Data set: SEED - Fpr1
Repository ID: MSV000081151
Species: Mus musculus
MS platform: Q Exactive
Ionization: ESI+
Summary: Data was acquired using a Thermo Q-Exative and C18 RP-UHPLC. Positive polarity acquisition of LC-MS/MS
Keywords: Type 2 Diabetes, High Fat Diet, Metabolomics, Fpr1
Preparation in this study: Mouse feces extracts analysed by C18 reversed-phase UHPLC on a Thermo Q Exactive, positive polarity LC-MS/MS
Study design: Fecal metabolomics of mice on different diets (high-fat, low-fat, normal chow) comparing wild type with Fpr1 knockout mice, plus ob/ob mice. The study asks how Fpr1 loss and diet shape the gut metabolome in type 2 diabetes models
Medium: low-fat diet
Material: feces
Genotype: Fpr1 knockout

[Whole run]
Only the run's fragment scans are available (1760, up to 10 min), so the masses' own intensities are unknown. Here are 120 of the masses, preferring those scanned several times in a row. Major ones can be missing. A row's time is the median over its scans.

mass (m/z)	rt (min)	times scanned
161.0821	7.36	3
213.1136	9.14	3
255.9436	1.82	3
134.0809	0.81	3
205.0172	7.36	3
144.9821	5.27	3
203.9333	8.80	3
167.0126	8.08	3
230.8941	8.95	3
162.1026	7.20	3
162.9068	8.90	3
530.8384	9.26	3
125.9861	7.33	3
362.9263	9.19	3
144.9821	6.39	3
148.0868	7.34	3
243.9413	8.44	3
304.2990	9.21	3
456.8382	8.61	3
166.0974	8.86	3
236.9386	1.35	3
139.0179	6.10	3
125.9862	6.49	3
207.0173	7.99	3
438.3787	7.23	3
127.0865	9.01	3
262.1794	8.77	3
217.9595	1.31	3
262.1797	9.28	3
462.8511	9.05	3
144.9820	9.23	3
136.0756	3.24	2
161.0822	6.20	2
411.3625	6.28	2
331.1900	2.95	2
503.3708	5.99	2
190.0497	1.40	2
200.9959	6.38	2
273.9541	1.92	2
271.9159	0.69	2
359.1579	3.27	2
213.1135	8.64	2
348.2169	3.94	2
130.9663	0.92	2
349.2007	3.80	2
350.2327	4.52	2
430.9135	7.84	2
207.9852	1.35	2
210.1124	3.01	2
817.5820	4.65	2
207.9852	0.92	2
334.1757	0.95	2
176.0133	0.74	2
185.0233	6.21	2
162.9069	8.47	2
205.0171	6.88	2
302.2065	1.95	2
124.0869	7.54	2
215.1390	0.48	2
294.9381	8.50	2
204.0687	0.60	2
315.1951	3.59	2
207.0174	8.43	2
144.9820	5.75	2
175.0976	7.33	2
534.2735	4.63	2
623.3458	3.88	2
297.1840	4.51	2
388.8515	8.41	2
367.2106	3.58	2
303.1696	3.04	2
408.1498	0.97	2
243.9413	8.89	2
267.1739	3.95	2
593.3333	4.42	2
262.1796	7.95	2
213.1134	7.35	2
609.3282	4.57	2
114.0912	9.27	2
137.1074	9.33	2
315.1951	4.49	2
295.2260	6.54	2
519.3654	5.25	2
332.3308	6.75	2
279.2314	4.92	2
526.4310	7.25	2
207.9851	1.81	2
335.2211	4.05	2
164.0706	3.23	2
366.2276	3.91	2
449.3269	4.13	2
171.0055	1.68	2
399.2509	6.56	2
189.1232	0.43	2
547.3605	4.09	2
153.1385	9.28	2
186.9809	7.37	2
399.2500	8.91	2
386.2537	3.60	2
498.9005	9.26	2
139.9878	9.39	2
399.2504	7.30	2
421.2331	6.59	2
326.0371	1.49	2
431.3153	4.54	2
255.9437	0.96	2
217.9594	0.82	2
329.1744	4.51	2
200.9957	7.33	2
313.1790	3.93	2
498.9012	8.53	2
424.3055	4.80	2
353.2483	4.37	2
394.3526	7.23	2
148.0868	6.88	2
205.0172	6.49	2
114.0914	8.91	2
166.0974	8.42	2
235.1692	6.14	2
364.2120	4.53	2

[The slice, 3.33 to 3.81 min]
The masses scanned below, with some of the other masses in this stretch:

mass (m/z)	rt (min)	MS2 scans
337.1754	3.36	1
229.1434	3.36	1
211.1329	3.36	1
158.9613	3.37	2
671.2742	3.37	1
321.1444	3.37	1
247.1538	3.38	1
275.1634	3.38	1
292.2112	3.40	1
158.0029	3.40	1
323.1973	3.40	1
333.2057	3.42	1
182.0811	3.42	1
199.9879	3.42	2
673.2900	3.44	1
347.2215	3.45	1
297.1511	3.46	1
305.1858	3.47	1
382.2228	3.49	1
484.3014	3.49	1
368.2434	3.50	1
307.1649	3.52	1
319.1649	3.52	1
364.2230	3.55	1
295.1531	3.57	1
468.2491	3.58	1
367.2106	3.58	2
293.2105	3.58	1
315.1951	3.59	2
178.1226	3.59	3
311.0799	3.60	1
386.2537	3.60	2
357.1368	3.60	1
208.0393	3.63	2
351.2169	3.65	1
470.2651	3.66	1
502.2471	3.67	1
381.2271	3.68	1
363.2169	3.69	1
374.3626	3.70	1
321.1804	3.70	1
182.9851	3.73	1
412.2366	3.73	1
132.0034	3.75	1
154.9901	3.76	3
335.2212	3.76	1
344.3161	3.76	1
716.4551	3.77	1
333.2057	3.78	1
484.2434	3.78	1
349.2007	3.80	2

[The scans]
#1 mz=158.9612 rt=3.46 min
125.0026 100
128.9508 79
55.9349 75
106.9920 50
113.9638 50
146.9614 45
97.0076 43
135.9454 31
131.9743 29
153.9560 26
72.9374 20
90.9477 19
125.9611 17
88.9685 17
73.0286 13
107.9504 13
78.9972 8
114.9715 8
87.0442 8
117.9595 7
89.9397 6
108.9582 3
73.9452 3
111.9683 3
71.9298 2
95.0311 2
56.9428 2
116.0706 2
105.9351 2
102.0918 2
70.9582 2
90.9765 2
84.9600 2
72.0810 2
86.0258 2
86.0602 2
Likely inorganic or metal-containing ion. Confidence 0.80.

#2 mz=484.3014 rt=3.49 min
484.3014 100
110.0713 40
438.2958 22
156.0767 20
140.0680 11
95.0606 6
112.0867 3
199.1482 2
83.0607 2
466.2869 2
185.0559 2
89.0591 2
Likely formula C24H41N3O7 ([M+H]+, ion C24H42N3O7+). Confidence 0.81.
Structure candidates for C24H41N3O7 [M+H]+, most likely first:
- CC(CCCCCCCCCC(=O)NC(Cc1cnc[nH]1)C(=O)O)OC1OC(C)C(O)CC1O (in silico), p=0.11
- not listed, p=0.89
Assigned peaks:
- 484.3014 = precursor
- 438.2958 = C23H40N3O5+
- 199.1482 = C15H19+
- 185.0559 = C7H9N2O4+
- 156.0767 = C6H10N3O2+
- 112.0867 = C5H10N3+
- 110.0713 = C5H8N3+
- 95.0606 = C5H7N2+
- 83.0607 = C4H7N2+

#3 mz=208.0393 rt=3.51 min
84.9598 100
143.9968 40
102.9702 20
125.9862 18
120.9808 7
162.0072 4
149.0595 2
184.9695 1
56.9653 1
Likely calcium adduct ion: CaC7H10N3O2+. Confidence 0.80.

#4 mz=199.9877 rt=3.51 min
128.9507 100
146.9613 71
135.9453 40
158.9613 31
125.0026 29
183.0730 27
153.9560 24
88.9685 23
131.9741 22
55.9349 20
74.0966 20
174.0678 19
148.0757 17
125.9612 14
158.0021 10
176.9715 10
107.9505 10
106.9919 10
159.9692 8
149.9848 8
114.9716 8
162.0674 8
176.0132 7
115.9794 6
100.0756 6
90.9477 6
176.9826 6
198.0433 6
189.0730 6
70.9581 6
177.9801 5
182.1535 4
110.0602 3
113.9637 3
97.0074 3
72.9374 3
Likely inorganic or metal-containing ion. Confidence 0.80.

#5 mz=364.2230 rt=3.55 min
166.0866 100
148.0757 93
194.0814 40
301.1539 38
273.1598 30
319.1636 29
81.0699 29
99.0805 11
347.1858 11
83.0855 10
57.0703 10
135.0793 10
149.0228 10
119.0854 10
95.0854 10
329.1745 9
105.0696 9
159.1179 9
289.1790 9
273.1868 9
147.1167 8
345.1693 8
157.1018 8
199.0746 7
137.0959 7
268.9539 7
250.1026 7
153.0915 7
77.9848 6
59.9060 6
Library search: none. Tentative formulas, best first: C19H30N3O4+, score 0.50. The first would be C19H29N3O4 as [M+H]+. Under C19H30N3O4+: fragments: 301.1539 C17H21N2O3+, 289.1790 C18H25O3+, 273.1598 C16H21N2O2+, 199.0746 C13H11O2+, 194.0814 C10H12NO3+, 166.0866 C9H12NO2+, 157.1018 C12H13+, 153.0915 C9H13O2+, 149.0228 C8H5O3+, 148.0757 C9H10NO+, 147.1167 C11H15+, 137.0959 C9H13O+, 119.0854 C9H11+, 105.0696 C8H9+, 99.0805 C6H11O+, 95.0854 C7H11+, 83.0855 C6H11+, 81.0699 C6H9+, 57.0703 C4H9+. Precursor loses C3H9NO2 to 273.1598.

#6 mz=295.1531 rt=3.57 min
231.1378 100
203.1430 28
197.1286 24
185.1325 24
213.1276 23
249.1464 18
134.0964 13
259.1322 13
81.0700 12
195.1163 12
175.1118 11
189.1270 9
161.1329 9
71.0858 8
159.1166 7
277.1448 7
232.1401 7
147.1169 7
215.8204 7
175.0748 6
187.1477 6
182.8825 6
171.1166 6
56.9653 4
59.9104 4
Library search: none. Tentative formulas, best first: C16H23O5+, score 0.86. The first would be C16H22O5 as [M+H]+. Under C16H23O5+: assigned ions: 259.1322 C16H19O3+, 231.1378 C15H19O2+, 213.1276 C15H17O+, 203.1430 C14H19O+, 195.1163 C15H15+, 189.1270 C13H17O+, 187.1477 C14H19+, 185.1325 C14H17+, 175.1118 C12H15O+, 175.0748 C11H11O2+, 171.1166 C13H15+, 161.1329 C12H17+, 159.1166 C12H15+, 147.1169 C11H15+, 81.0700 C6H9+, 71.0858 C5H11+. Precursor loses 2 H2O to 259.1322, CH2O2 + H2O to 231.1378.

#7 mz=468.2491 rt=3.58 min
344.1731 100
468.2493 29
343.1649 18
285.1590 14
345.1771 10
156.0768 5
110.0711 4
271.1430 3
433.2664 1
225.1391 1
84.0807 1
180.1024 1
Best ion formula, uncertain: C26H34N3O5+. This spectrum alone may not be enough to confirm it. Confidence 0.58.
Assigned peaks:
- 468.2493 = precursor
- 344.1731 = C19H24N2O4+•
- 343.1649 = C19H23N2O4+
- 285.1590 = C17H21N2O2+
- 156.0768 = C6H10N3O2+

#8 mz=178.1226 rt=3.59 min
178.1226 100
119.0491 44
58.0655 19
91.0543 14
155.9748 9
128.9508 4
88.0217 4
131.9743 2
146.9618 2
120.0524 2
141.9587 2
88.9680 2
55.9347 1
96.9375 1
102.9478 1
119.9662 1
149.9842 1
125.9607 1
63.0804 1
Composition C11H16NO+; not identified further. A better scan would help confirm this. Confidence 0.98.
Assigned peaks:
- 178.1226 = precursor
- 119.0491 = C8H7O+
- 91.0543 = C7H7+
- 58.0655 = C3H8N+

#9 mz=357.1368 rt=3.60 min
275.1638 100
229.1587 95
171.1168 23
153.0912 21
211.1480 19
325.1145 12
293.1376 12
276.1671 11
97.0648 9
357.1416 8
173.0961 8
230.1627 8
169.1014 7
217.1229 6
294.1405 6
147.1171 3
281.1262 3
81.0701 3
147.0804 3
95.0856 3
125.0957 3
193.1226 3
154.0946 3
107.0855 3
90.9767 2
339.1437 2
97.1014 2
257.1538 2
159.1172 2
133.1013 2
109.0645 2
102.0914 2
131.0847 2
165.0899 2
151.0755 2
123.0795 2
Best ion formula, uncertain: C17H25O6S+. This ion alone may not settle the call. Confidence 0.59.
Assigned peaks:
- 293.1376 = C16H21O5+
- 275.1638 = C17H23O3+
- 229.1587 = C16H21O+
- 217.1229 = C14H17O2+
- 211.1480 = C16H19+
- 173.0961 = C12H13O+
- 171.1168 = C13H15+
- 169.1014 = C13H13+
- 153.0912 = C9H13O2+
- 97.0648 = C6H9O+

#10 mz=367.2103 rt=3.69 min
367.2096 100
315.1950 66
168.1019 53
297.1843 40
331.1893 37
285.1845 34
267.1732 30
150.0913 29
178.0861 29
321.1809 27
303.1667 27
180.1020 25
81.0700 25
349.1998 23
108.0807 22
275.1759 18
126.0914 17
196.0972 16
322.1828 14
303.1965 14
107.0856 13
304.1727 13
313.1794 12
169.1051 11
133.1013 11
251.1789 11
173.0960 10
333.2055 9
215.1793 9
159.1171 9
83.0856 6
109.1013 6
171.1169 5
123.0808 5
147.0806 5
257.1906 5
Best ion formula, uncertain: C20H31O6+. A better scan would help confirm this.

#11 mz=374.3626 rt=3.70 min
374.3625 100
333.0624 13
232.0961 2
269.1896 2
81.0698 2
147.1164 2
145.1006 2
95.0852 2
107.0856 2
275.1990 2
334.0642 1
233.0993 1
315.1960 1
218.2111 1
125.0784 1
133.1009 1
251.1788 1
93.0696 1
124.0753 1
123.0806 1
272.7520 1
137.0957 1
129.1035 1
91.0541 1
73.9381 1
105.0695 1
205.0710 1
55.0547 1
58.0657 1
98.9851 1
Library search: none. Formula: undetermined. Small ions: 147.1164 C11H15+, 145.1006 C11H13+, 133.1009 C10H13+, 123.0806 C8H11O+, 107.0856 C8H11+, 105.0695 C8H9+, 95.0852 C7H11+, 93.0696 C7H9+, 91.0541 C7H7+, 81.0698 C6H9+, 58.0657 C3H8N+, 55.0547 C4H7+.

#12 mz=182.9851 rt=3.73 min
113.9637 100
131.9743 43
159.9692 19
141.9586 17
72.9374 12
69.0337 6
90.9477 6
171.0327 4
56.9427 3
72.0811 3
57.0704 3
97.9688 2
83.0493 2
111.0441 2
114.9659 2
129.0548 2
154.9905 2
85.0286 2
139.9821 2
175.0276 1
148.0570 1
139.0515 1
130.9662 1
Likely inorganic or metal-containing ion. Confidence 0.80.

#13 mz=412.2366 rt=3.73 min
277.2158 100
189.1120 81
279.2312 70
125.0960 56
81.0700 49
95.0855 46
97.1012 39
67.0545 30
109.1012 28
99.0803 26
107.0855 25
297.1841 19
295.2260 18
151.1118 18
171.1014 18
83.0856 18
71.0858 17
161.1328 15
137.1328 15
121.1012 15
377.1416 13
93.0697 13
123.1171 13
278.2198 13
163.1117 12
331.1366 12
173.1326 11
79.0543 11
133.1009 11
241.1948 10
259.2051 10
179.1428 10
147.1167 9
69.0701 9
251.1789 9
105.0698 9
Best ion formula, uncertain: C18H38NO7S+. A better scan would help confirm this. Confidence 0.71.
Assigned peaks:
- 189.1120 = C9H17O4+
- 179.1428 = C12H19O+
- 173.1326 = C13H17+
- 171.1014 = C9H15O3+
- 163.1117 = C11H15O+
- 161.1328 = C12H17+
- 151.1118 = C10H15O+
- 147.1167 = C11H15+
- 137.1328 = C10H17+
- 133.1009 = C10H13+
- 125.0960 = C8H13O+
- 123.1171 = C9H15+
- 121.1012 = C9H13+
- 109.1012 = C8H13+
- 107.0855 = C8H11+
- 105.0698 = C8H9+
- 99.0803 = C6H11O+
- 97.1012 = C7H13+
- 95.0855 = C7H11+
- 93.0697 = C7H9+
- 83.0856 = C6H11+
- 81.0700 = C6H9+
- 79.0543 = C6H7+
- 71.0858 = C5H11+
- 69.0701 = C5H9+
- 67.0545 = C5H7+

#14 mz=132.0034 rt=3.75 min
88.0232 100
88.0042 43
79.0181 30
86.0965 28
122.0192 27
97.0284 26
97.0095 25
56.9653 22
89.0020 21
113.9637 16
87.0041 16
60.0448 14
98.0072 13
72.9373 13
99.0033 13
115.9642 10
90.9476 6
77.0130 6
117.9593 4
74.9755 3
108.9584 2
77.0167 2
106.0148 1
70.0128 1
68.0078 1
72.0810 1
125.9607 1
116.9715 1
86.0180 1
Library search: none. Formula: undetermined.

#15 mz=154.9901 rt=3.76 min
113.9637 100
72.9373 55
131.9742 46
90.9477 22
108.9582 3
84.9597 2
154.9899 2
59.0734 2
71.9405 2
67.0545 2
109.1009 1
Likely inorganic or metal-containing ion. Confidence 0.80.

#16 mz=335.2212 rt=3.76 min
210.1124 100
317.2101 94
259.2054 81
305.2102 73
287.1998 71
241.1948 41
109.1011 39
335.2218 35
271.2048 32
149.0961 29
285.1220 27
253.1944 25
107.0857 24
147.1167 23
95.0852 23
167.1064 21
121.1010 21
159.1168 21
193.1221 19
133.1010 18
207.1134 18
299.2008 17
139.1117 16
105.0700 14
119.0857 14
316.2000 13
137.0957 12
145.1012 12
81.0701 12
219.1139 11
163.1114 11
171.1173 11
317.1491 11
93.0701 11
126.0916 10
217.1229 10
Likely formula C20H30O4 ([M+H]+, ion C20H31O4+). Confidence 0.88.
Assigned peaks:
- 335.2218 = precursor
- 317.2101 = C20H29O3+
- 305.2102 = C19H29O3+
- 299.2008 = C20H27O2+
- 287.1998 = C19H27O2+
- 271.2048 = C19H27O+
- 259.2054 = C18H27O+
- 253.1944 = C19H25+
- 241.1948 = C18H25+
- 217.1229 = C14H17O2+
- 193.1221 = C12H17O2+
- 171.1173 = C13H15+
- 167.1064 = C10H15O2+
- 163.1114 = C11H15O+
- 159.1168 = C12H15+
- 149.0961 = C10H13O+
- 147.1167 = C11H15+
- 145.1012 = C11H13+
- 139.1117 = C9H15O+
- 137.0957 = C9H13O+
- 133.1010 = C10H13+
- 121.1010 = C9H13+
- 119.0857 = C9H11+
- 109.1011 = C8H13+
- 107.0857 = C8H11+
- 105.0700 = C8H9+
- 95.0852 = C7H11+
- 93.0701 = C7H9+
- 81.0701 = C6H9+

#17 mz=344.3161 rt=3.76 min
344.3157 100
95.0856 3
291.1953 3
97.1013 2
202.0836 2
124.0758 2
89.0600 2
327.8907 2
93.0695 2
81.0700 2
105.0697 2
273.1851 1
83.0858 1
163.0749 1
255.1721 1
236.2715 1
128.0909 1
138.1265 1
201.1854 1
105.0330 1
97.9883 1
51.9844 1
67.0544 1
Composition C20H42NO3+; not identified further.

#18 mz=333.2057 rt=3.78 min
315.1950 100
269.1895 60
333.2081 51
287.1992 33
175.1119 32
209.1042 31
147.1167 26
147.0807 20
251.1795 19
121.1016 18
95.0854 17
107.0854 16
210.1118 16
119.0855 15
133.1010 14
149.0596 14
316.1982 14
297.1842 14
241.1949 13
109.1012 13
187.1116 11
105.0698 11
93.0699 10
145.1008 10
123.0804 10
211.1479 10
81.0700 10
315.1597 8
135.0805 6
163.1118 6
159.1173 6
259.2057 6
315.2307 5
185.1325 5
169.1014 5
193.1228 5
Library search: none. Formula: undetermined. Precursor loses H2O to 315.1950, 2 H2O to 297.1842, CH2O2 + H2O to 269.1895. Small ions: 169.1014 C13H13+, 163.1118 C11H15O+, 159.1173 C12H15+, 147.1167 C11H15+, 145.1008 C11H13+, 135.0805 C9H11O+, 133.1010 C10H13+, 123.0804 C8H11O+, 121.1016 C9H13+, 119.0855 C9H11+, 109.1012 C8H13+, 107.0854 C8H11+, 105.0698 C8H9+, 95.0854 C7H11+, 93.0699 C7H9+, 81.0700 C6H9+.

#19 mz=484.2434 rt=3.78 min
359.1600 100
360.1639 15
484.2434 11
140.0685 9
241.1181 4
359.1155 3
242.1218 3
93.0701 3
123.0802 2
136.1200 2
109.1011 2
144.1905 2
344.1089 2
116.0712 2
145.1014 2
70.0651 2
Best ion formula, uncertain: C26H34N3O6+. Confidence 0.75.
Assigned peaks:
- 484.2434 = precursor
- 359.1600 = C19H23N2O5+
- 241.1181 = C11H17N2O4+

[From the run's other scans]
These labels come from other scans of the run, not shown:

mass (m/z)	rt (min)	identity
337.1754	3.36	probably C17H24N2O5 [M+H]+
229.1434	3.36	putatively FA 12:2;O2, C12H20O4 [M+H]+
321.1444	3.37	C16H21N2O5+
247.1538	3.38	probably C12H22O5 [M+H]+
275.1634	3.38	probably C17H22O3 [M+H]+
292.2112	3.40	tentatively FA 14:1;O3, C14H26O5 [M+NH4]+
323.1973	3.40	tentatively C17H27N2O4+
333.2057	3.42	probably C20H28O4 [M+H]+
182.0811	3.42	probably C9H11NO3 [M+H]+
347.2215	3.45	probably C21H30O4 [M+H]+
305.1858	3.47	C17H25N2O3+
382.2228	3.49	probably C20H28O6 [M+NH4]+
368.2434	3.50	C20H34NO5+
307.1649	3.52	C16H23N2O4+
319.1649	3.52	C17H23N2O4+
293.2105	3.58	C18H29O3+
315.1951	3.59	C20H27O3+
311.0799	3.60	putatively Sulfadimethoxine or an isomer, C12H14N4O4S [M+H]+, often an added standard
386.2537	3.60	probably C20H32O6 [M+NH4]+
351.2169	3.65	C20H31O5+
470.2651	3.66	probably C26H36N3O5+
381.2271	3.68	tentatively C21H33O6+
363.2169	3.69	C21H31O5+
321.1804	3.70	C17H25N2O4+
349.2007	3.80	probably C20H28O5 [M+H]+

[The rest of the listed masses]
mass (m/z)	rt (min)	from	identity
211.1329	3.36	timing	probably [M+H-H2O]+ of the molecule that gives 229.1434 (putatively FA 12:2;O2)
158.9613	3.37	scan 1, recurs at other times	probably an inorganic or metal-containing ion (perhaps background, or a peak's tail)
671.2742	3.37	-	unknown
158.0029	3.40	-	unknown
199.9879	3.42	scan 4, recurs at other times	probably an inorganic or metal-containing ion (perhaps background, or a peak's tail)
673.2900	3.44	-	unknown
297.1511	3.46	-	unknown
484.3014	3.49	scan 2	probably C24H41N3O7 [M+H]+
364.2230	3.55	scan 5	unknown
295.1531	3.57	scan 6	unknown
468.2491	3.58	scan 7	tentatively C26H34N3O5+
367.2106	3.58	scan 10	tentatively C20H31O6+
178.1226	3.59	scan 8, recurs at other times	probably C11H16NO+ (perhaps background, or a peak's tail)
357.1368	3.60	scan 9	tentatively C17H25O6S+
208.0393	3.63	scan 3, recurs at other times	probably a calcium adduct ion (perhaps background, or a peak's tail)
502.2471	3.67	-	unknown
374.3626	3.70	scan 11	unknown
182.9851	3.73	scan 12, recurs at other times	probably an inorganic or metal-containing ion (perhaps background, or a peak's tail)
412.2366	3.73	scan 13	tentatively C18H38NO7S+
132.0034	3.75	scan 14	unknown
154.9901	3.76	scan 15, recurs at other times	probably an inorganic or metal-containing ion (perhaps background, or a peak's tail)
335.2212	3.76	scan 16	probably C20H30O4 [M+H]+
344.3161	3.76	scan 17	probably C20H42NO3+
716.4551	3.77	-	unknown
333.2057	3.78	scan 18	unknown
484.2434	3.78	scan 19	tentatively C26H34N3O6+

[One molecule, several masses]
- At 3.36 min, 2 masses probably come from one molecule, putatively FA 12:2;O2 (C12H20O4): 229.1434 [M+H]+ and 211.1329 [M+H-H2O]+.